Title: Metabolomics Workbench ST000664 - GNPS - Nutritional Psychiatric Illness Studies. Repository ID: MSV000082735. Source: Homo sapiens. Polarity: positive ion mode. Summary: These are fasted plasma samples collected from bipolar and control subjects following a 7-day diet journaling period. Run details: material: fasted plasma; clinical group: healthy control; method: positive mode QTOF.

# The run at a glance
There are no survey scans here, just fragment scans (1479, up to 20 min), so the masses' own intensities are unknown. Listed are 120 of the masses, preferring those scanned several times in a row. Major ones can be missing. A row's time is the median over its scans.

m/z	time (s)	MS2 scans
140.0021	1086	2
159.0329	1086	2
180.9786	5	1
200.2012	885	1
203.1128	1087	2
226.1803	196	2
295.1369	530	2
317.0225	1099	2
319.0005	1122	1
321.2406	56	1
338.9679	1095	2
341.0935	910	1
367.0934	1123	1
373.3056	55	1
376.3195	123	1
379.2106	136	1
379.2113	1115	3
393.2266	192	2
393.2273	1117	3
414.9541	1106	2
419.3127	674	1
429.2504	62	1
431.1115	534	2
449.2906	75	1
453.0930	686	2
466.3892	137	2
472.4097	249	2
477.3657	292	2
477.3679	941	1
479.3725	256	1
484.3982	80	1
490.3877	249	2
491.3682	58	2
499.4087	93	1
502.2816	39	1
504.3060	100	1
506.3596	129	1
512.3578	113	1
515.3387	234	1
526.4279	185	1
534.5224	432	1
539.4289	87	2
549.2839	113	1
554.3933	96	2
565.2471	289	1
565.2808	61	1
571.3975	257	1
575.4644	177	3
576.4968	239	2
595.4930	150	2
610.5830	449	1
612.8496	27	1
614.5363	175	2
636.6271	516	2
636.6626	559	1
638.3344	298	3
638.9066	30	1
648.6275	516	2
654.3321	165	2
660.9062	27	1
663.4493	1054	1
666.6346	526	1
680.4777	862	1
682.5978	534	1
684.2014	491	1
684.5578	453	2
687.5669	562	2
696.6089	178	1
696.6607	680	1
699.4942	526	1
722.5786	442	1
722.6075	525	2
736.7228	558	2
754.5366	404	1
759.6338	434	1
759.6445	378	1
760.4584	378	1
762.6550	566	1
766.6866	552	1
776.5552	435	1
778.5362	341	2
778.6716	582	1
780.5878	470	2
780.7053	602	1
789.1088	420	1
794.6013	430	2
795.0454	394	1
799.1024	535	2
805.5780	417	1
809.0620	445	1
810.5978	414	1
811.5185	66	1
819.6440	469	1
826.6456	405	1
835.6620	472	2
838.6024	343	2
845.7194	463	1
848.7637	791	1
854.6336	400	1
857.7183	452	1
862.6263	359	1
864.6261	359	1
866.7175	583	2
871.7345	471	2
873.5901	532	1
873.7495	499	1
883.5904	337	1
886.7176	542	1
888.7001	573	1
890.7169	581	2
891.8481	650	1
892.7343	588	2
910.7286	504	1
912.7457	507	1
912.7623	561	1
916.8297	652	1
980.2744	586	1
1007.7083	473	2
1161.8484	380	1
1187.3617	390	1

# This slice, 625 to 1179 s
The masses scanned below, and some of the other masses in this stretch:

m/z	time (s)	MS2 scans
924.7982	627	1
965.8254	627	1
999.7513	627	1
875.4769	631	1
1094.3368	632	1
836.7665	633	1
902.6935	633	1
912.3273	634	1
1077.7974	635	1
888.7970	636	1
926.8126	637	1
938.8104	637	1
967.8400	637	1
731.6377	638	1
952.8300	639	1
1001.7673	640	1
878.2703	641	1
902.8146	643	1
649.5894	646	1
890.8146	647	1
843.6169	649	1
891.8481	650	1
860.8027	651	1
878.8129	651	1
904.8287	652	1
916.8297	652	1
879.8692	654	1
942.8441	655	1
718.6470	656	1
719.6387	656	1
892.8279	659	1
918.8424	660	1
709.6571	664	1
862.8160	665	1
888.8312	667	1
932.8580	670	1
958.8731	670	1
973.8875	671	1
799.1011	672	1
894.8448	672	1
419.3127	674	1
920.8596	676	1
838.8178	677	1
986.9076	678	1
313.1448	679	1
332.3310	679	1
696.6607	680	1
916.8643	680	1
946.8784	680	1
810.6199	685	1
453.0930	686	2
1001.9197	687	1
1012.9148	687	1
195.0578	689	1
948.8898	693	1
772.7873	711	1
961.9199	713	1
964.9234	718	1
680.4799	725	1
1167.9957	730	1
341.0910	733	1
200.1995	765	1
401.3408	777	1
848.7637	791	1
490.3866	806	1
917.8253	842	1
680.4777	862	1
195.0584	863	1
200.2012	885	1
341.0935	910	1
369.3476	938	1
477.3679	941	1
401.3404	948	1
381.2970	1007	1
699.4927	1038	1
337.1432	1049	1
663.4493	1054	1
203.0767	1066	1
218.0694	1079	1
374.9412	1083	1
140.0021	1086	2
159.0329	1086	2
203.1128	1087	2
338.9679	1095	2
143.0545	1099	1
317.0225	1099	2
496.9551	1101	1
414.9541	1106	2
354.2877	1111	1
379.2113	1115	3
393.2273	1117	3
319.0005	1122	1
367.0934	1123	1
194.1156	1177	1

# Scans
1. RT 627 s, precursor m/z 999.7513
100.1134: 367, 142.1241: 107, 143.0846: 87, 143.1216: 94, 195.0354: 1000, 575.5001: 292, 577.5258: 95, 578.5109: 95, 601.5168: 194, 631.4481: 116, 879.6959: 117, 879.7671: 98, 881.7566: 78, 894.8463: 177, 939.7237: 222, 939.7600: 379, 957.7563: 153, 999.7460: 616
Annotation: Low-mass fragments fit 142.1241 C8H16NO+, 100.1134 C6H14N+.

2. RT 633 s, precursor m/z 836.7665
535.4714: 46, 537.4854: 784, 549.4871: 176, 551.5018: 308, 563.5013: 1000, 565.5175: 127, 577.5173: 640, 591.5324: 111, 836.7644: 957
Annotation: Fragments: 577.5173 C37H69O4+, 563.5013 C36H67O4+, 537.4854 C34H65O4+. [M+NH4]+ of TG 49:1, C52H98O6 (rule-based lipid annotation).

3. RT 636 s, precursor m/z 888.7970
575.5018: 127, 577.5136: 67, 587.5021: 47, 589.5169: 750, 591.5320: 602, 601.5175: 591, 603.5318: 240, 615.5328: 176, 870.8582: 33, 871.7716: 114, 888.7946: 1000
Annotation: Assigned ions: 603.5318 C39H71O4+, 601.5175 C39H69O4+, 591.5320 C38H71O4+, 589.5169 C38H69O4+. [M+NH4]+ of TG 53:3, C56H102O6 (rule-based lipid annotation).

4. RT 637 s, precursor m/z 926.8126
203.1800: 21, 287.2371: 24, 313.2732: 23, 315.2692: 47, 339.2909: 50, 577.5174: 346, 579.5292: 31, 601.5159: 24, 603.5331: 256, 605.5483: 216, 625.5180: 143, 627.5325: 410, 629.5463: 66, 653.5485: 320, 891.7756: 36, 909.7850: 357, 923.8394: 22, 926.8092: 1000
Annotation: Peaks explained: 653.5485 C43H73O4+, 627.5325 C41H71O4+, 577.5174 C37H69O4+. Precursor ion composition C59H108NO6+; no structure assigned.

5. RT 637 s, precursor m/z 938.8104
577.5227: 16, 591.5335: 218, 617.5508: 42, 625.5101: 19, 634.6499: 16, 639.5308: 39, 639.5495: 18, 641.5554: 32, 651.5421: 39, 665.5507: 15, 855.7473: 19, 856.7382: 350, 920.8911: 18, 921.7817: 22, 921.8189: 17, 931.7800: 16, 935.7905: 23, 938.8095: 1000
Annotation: Assigned ions: 856.7382 C54H98NO6+, 641.5554 C42H73O4+, 617.5508 C40H73O4+, 591.5335 C38H71O4+. Precursor ion composition C60H108NO6+; no structure assigned.

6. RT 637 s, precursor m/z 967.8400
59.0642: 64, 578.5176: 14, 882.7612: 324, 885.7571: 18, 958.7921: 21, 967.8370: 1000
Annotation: Composition C61H111N2O6+; not identified further. This ion alone may not settle the call. Confidence 0.96.

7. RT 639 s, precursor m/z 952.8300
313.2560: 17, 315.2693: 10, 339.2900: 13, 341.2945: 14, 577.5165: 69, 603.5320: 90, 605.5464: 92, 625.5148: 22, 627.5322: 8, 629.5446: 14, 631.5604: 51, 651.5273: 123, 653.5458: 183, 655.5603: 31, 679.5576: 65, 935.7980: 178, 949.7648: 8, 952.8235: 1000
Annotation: Assigned product ions: 627.5322 C41H71O4+, 603.5320 C39H71O4+, 577.5165 C37H69O4+, 339.2900 C21H39O3+, 315.2693 C22H35O+. Precursor ion composition C61H110NO6+; no structure assigned.

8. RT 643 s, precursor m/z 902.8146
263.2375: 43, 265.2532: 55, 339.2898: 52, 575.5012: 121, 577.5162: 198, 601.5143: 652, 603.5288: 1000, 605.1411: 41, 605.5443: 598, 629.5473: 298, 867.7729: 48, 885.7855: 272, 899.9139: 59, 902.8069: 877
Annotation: Assigned ions: 885.7855 C57H105O6+, 629.5473 C41H73O4+, 577.5162 C37H69O4+, 575.5012 C37H67O4+, 339.2898 C21H39O3+, 265.2532 C18H33O+. Lipid: TG 54:3 (C57H104O6, [M+NH4]+).

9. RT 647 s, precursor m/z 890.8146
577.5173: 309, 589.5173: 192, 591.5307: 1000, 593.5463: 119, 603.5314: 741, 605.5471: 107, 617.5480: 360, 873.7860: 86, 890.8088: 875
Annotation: Fragment formulas: 617.5480 C40H73O4+, 603.5314 C39H71O4+, 577.5173 C37H69O4+. Lipid: TG 53:2 (C56H104O6, [M+NH4]+).

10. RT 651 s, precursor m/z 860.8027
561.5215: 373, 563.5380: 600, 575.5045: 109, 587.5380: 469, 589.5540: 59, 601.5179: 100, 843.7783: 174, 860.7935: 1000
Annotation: Peaks explained: 587.5380 C39H71O3+, 563.5380 C37H71O3+. [M+NH4]+ of TG O-52:3, C55H102O5; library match, given at the level the spectrum supports. Class: ether triacylglycerol.

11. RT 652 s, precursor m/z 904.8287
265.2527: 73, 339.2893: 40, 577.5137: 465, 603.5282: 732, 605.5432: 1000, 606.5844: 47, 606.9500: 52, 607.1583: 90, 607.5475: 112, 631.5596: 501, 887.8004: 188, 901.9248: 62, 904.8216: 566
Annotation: Fragments: 606.5844 C39H76NO3+, 339.2893 C21H39O3+, 265.2527 C18H33O+. Formula only (level 4): ion C57H110NO6+; adduct uncertain.

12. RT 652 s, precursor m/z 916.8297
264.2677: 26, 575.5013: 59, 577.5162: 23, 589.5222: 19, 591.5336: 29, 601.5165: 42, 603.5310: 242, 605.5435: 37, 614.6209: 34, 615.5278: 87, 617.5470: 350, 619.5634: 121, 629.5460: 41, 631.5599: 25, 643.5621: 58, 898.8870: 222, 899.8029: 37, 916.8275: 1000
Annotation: Fragments: 619.5634 C40H75O4+, 617.5470 C40H73O4+, 575.5013 C37H67O4+. Composition C58H110NO6+; not identified further. Confidence 1.00. Class: Glycerolipids.

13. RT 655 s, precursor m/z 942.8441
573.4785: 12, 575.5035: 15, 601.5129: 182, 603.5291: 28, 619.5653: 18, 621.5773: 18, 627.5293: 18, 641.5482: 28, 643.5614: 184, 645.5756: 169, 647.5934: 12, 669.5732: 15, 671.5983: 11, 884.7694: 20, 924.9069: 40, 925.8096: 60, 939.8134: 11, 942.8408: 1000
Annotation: Assigned ions: 884.7694 C56H102NO6+, 671.5983 C44H79O4+, 641.5482 C42H73O4+, 619.5653 C40H75O4+, 575.5035 C37H67O4+. Precursor ion composition C60H112NO6+; no structure assigned.

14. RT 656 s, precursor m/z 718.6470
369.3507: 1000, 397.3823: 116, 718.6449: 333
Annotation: Fragment formulas: 397.3823 C29H49+, 369.3507 C27H45+. Fragments are those of a cholesteryl ester. Mass fits CE 22:4, C49H80O2, as [M+NH4]+.

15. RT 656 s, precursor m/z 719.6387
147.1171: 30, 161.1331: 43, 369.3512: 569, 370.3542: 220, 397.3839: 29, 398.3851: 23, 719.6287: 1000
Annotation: Low-mass fragments fit 161.1331 C12H17+, 147.1171 C11H15+.

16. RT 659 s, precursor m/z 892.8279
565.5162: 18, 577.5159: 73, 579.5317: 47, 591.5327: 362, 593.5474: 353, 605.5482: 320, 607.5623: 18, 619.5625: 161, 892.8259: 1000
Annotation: Fragment formulas: 605.5482 C39H73O4+, 593.5474 C38H73O4+, 591.5327 C38H71O4+. Lipid: TG 53:1 (C56H106O6, [M+NH4]+).

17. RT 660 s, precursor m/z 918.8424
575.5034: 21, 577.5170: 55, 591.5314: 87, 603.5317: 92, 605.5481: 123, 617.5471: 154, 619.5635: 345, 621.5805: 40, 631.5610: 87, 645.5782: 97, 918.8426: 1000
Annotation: [M+NH4]+ of TG 55:2, C58H108O6 (rule-based lipid annotation). Sum composition; the individual chains are not resolved.

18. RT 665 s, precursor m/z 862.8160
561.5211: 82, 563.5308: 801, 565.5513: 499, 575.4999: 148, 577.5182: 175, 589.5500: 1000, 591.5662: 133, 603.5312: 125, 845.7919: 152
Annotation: Fragments: 845.7919 C55H105O5+, 577.5182 C37H69O4+, 561.5211 C37H69O3+. Precursor ion composition C55H108NO5+; no structure assigned.

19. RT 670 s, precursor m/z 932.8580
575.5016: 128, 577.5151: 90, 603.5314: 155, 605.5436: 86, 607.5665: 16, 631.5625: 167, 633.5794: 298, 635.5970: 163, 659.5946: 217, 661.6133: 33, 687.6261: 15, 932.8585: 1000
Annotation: Lipid: TG 56:2 (C59H110O6, [M+NH4]+).

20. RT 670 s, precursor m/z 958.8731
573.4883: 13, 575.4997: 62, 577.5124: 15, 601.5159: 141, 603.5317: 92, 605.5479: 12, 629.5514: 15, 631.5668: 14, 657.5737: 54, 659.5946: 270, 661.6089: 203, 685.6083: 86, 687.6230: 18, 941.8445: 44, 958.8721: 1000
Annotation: Fragments: 659.5946 C43H79O4+, 629.5514 C41H73O4+, 603.5317 C39H71O4+, 601.5159 C39H69O4+. Formula only (level 4): ion C61H116NO6+; adduct uncertain.

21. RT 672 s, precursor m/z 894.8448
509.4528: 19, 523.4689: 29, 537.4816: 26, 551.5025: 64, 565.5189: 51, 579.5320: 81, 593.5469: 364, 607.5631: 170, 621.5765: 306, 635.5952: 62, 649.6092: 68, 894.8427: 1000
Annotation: Fragment formulas: 649.6092 C42H81O4+, 607.5631 C39H75O4+, 593.5469 C38H73O4+, 579.5320 C37H71O4+. [M+NH4]+ of TG 53:0, C56H108O6 (rule-based lipid annotation).

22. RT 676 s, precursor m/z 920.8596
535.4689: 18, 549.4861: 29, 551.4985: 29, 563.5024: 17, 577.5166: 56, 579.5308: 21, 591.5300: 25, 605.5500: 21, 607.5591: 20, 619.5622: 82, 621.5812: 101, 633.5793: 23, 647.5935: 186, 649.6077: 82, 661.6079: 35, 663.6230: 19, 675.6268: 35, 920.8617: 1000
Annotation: Assigned product ions: 675.6268 C44H83O4+, 647.5935 C42H79O4+, 621.5812 C40H77O4+, 577.5166 C37H69O4+. Level 3: TG 55:1 | C58H110O6 | [M+NH4]+.

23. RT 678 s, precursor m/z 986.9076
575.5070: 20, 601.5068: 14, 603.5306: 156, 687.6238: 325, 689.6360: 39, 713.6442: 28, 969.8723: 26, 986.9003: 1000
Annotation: Fragments: 713.6442 C47H85O4+, 575.5070 C37H67O4+. triacylglycerol; TG 60:3; C63H116O6; [M+NH4]+.

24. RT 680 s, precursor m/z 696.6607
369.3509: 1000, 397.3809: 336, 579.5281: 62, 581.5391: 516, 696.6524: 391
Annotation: Assigned ions: 397.3809 C29H49+, 369.3509 C27H45+. Fragments are those of a cholesteryl ester. Mass fits CE 20:1, C47H82O2, as [M+NH4]+.

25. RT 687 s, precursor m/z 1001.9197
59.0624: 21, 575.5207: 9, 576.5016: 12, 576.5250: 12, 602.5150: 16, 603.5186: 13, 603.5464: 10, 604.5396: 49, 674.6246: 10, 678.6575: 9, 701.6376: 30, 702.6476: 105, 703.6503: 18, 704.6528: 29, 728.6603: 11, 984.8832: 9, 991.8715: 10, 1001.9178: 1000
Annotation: Ion formula probably C63H121N2O6+. This ion alone may not settle the call. Confidence 0.87.

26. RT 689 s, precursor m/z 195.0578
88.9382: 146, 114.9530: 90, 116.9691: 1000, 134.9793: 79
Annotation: Likely inorganic or metal-containing ion. Confidence 0.80.

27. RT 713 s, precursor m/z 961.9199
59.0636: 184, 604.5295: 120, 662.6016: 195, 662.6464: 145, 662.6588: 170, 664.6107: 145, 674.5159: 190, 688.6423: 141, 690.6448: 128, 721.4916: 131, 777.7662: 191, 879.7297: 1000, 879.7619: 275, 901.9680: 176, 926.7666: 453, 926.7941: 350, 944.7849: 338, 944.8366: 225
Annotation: Ion formula probably C61H121N2O5+. This ion alone may not settle the call.

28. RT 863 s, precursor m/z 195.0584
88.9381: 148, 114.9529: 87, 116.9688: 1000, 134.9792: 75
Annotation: Likely inorganic or metal-containing ion. Confidence 0.80.

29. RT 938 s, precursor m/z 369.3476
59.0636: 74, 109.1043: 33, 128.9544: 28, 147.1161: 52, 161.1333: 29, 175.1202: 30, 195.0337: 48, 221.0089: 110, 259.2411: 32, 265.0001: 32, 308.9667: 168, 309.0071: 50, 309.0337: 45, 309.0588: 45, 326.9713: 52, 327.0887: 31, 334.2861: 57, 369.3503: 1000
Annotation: Low-mass fragments fit 161.1333 C12H17+.

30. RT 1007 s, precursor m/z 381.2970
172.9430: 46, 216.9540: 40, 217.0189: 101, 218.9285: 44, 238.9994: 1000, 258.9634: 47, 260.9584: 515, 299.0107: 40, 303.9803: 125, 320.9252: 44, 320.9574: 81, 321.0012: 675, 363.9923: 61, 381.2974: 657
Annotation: Ion formula probably C21H42NaO4+. This ion alone may not settle the call. Much of the strong signal is not assigned to this ion.

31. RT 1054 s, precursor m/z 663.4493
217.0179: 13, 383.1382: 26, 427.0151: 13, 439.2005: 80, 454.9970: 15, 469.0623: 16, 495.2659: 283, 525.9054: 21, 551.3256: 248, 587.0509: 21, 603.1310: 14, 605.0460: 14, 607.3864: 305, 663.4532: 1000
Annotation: Ion formula probably C42H64O4P+. The call may need more than this one scan. Confidence 0.53.

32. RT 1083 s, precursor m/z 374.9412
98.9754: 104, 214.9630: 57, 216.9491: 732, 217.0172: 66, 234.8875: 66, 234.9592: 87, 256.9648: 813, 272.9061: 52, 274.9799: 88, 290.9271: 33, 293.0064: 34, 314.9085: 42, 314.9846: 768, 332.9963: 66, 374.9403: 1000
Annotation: Likely inorganic or metal-containing ion. Confidence 0.80.

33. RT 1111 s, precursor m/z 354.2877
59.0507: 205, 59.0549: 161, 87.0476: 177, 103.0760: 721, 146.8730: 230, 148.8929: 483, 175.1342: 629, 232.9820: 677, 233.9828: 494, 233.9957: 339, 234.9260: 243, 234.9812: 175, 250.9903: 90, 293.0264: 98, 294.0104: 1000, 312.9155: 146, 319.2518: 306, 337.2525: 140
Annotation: Precursor loses H2O + NH3 to 319.2518.

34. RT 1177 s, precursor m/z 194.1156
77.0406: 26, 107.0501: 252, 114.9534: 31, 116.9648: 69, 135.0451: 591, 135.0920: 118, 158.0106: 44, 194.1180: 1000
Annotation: Formula candidates: C11H16NO2+, score 0.32.

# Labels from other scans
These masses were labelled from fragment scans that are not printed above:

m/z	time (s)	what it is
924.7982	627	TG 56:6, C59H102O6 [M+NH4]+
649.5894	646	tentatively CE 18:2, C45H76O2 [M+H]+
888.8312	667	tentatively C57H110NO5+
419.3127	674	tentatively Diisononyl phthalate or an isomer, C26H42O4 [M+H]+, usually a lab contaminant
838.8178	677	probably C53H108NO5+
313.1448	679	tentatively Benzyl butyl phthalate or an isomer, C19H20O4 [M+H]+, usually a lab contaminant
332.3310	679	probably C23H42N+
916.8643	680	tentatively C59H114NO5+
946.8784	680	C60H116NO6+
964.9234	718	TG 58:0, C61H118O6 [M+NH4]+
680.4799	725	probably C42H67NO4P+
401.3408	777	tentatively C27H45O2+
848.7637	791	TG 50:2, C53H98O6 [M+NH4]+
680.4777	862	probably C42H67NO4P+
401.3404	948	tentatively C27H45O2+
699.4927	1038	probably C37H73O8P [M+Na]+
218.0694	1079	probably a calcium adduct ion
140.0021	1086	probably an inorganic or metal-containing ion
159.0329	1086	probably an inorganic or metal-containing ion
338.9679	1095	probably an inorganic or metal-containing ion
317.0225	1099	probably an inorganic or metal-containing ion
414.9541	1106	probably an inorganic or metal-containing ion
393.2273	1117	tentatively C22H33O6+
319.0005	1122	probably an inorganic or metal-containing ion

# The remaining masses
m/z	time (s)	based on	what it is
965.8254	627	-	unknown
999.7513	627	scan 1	unknown
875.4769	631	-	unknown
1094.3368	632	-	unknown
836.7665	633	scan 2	TG 49:1, C52H98O6 [M+NH4]+
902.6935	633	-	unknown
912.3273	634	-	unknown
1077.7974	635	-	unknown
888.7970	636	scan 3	TG 53:3, C56H102O6 [M+NH4]+
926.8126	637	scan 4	C59H108NO6+
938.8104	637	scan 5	C60H108NO6+
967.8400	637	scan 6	probably C61H111N2O6+
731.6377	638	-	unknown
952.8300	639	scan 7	C61H110NO6+
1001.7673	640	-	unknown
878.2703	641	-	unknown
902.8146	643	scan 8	TG 54:3, C57H104O6 [M+NH4]+
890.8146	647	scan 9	TG 53:2, C56H104O6 [M+NH4]+
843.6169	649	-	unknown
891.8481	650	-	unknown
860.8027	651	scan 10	putatively TG O-52:3, C55H102O5 [M+NH4]+
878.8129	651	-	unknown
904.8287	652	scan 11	C57H110NO6+
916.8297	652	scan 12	C58H110NO6+
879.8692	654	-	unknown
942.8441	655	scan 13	C60H112NO6+
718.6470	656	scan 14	CE 22:4, C49H80O2 [M+NH4]+
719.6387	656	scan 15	unknown
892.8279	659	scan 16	TG 53:1, C56H106O6 [M+NH4]+
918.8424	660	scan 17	TG 55:2, C58H108O6 [M+NH4]+
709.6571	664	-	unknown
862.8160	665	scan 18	C55H108NO5+
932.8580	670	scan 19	TG 56:2, C59H110O6 [M+NH4]+
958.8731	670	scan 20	C61H116NO6+
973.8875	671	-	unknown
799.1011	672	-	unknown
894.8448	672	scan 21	TG 53:0, C56H108O6 [M+NH4]+
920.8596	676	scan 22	TG 55:1, C58H110O6 [M+NH4]+
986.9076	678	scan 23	TG 60:3, C63H116O6 [M+NH4]+
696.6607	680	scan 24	CE 20:1, C47H82O2 [M+NH4]+
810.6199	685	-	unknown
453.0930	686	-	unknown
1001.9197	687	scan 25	tentatively C63H121N2O6+
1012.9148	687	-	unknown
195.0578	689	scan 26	probably an inorganic or metal-containing ion
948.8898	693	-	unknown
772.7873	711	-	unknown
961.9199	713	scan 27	tentatively C61H121N2O5+
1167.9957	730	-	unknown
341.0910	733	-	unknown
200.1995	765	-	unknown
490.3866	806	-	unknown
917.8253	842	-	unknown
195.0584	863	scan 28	probably an inorganic or metal-containing ion
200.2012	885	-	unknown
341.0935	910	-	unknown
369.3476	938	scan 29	unknown
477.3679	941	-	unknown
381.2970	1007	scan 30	tentatively C21H42NaO4+ (the spectrum may be mixed)
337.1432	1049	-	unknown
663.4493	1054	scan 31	tentatively C42H64O4P+
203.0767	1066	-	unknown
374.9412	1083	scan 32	probably an inorganic or metal-containing ion
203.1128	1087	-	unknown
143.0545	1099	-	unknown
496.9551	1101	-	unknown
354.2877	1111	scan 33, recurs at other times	unknown (perhaps background, or a peak's tail)
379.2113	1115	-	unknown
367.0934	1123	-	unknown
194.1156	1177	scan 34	unknown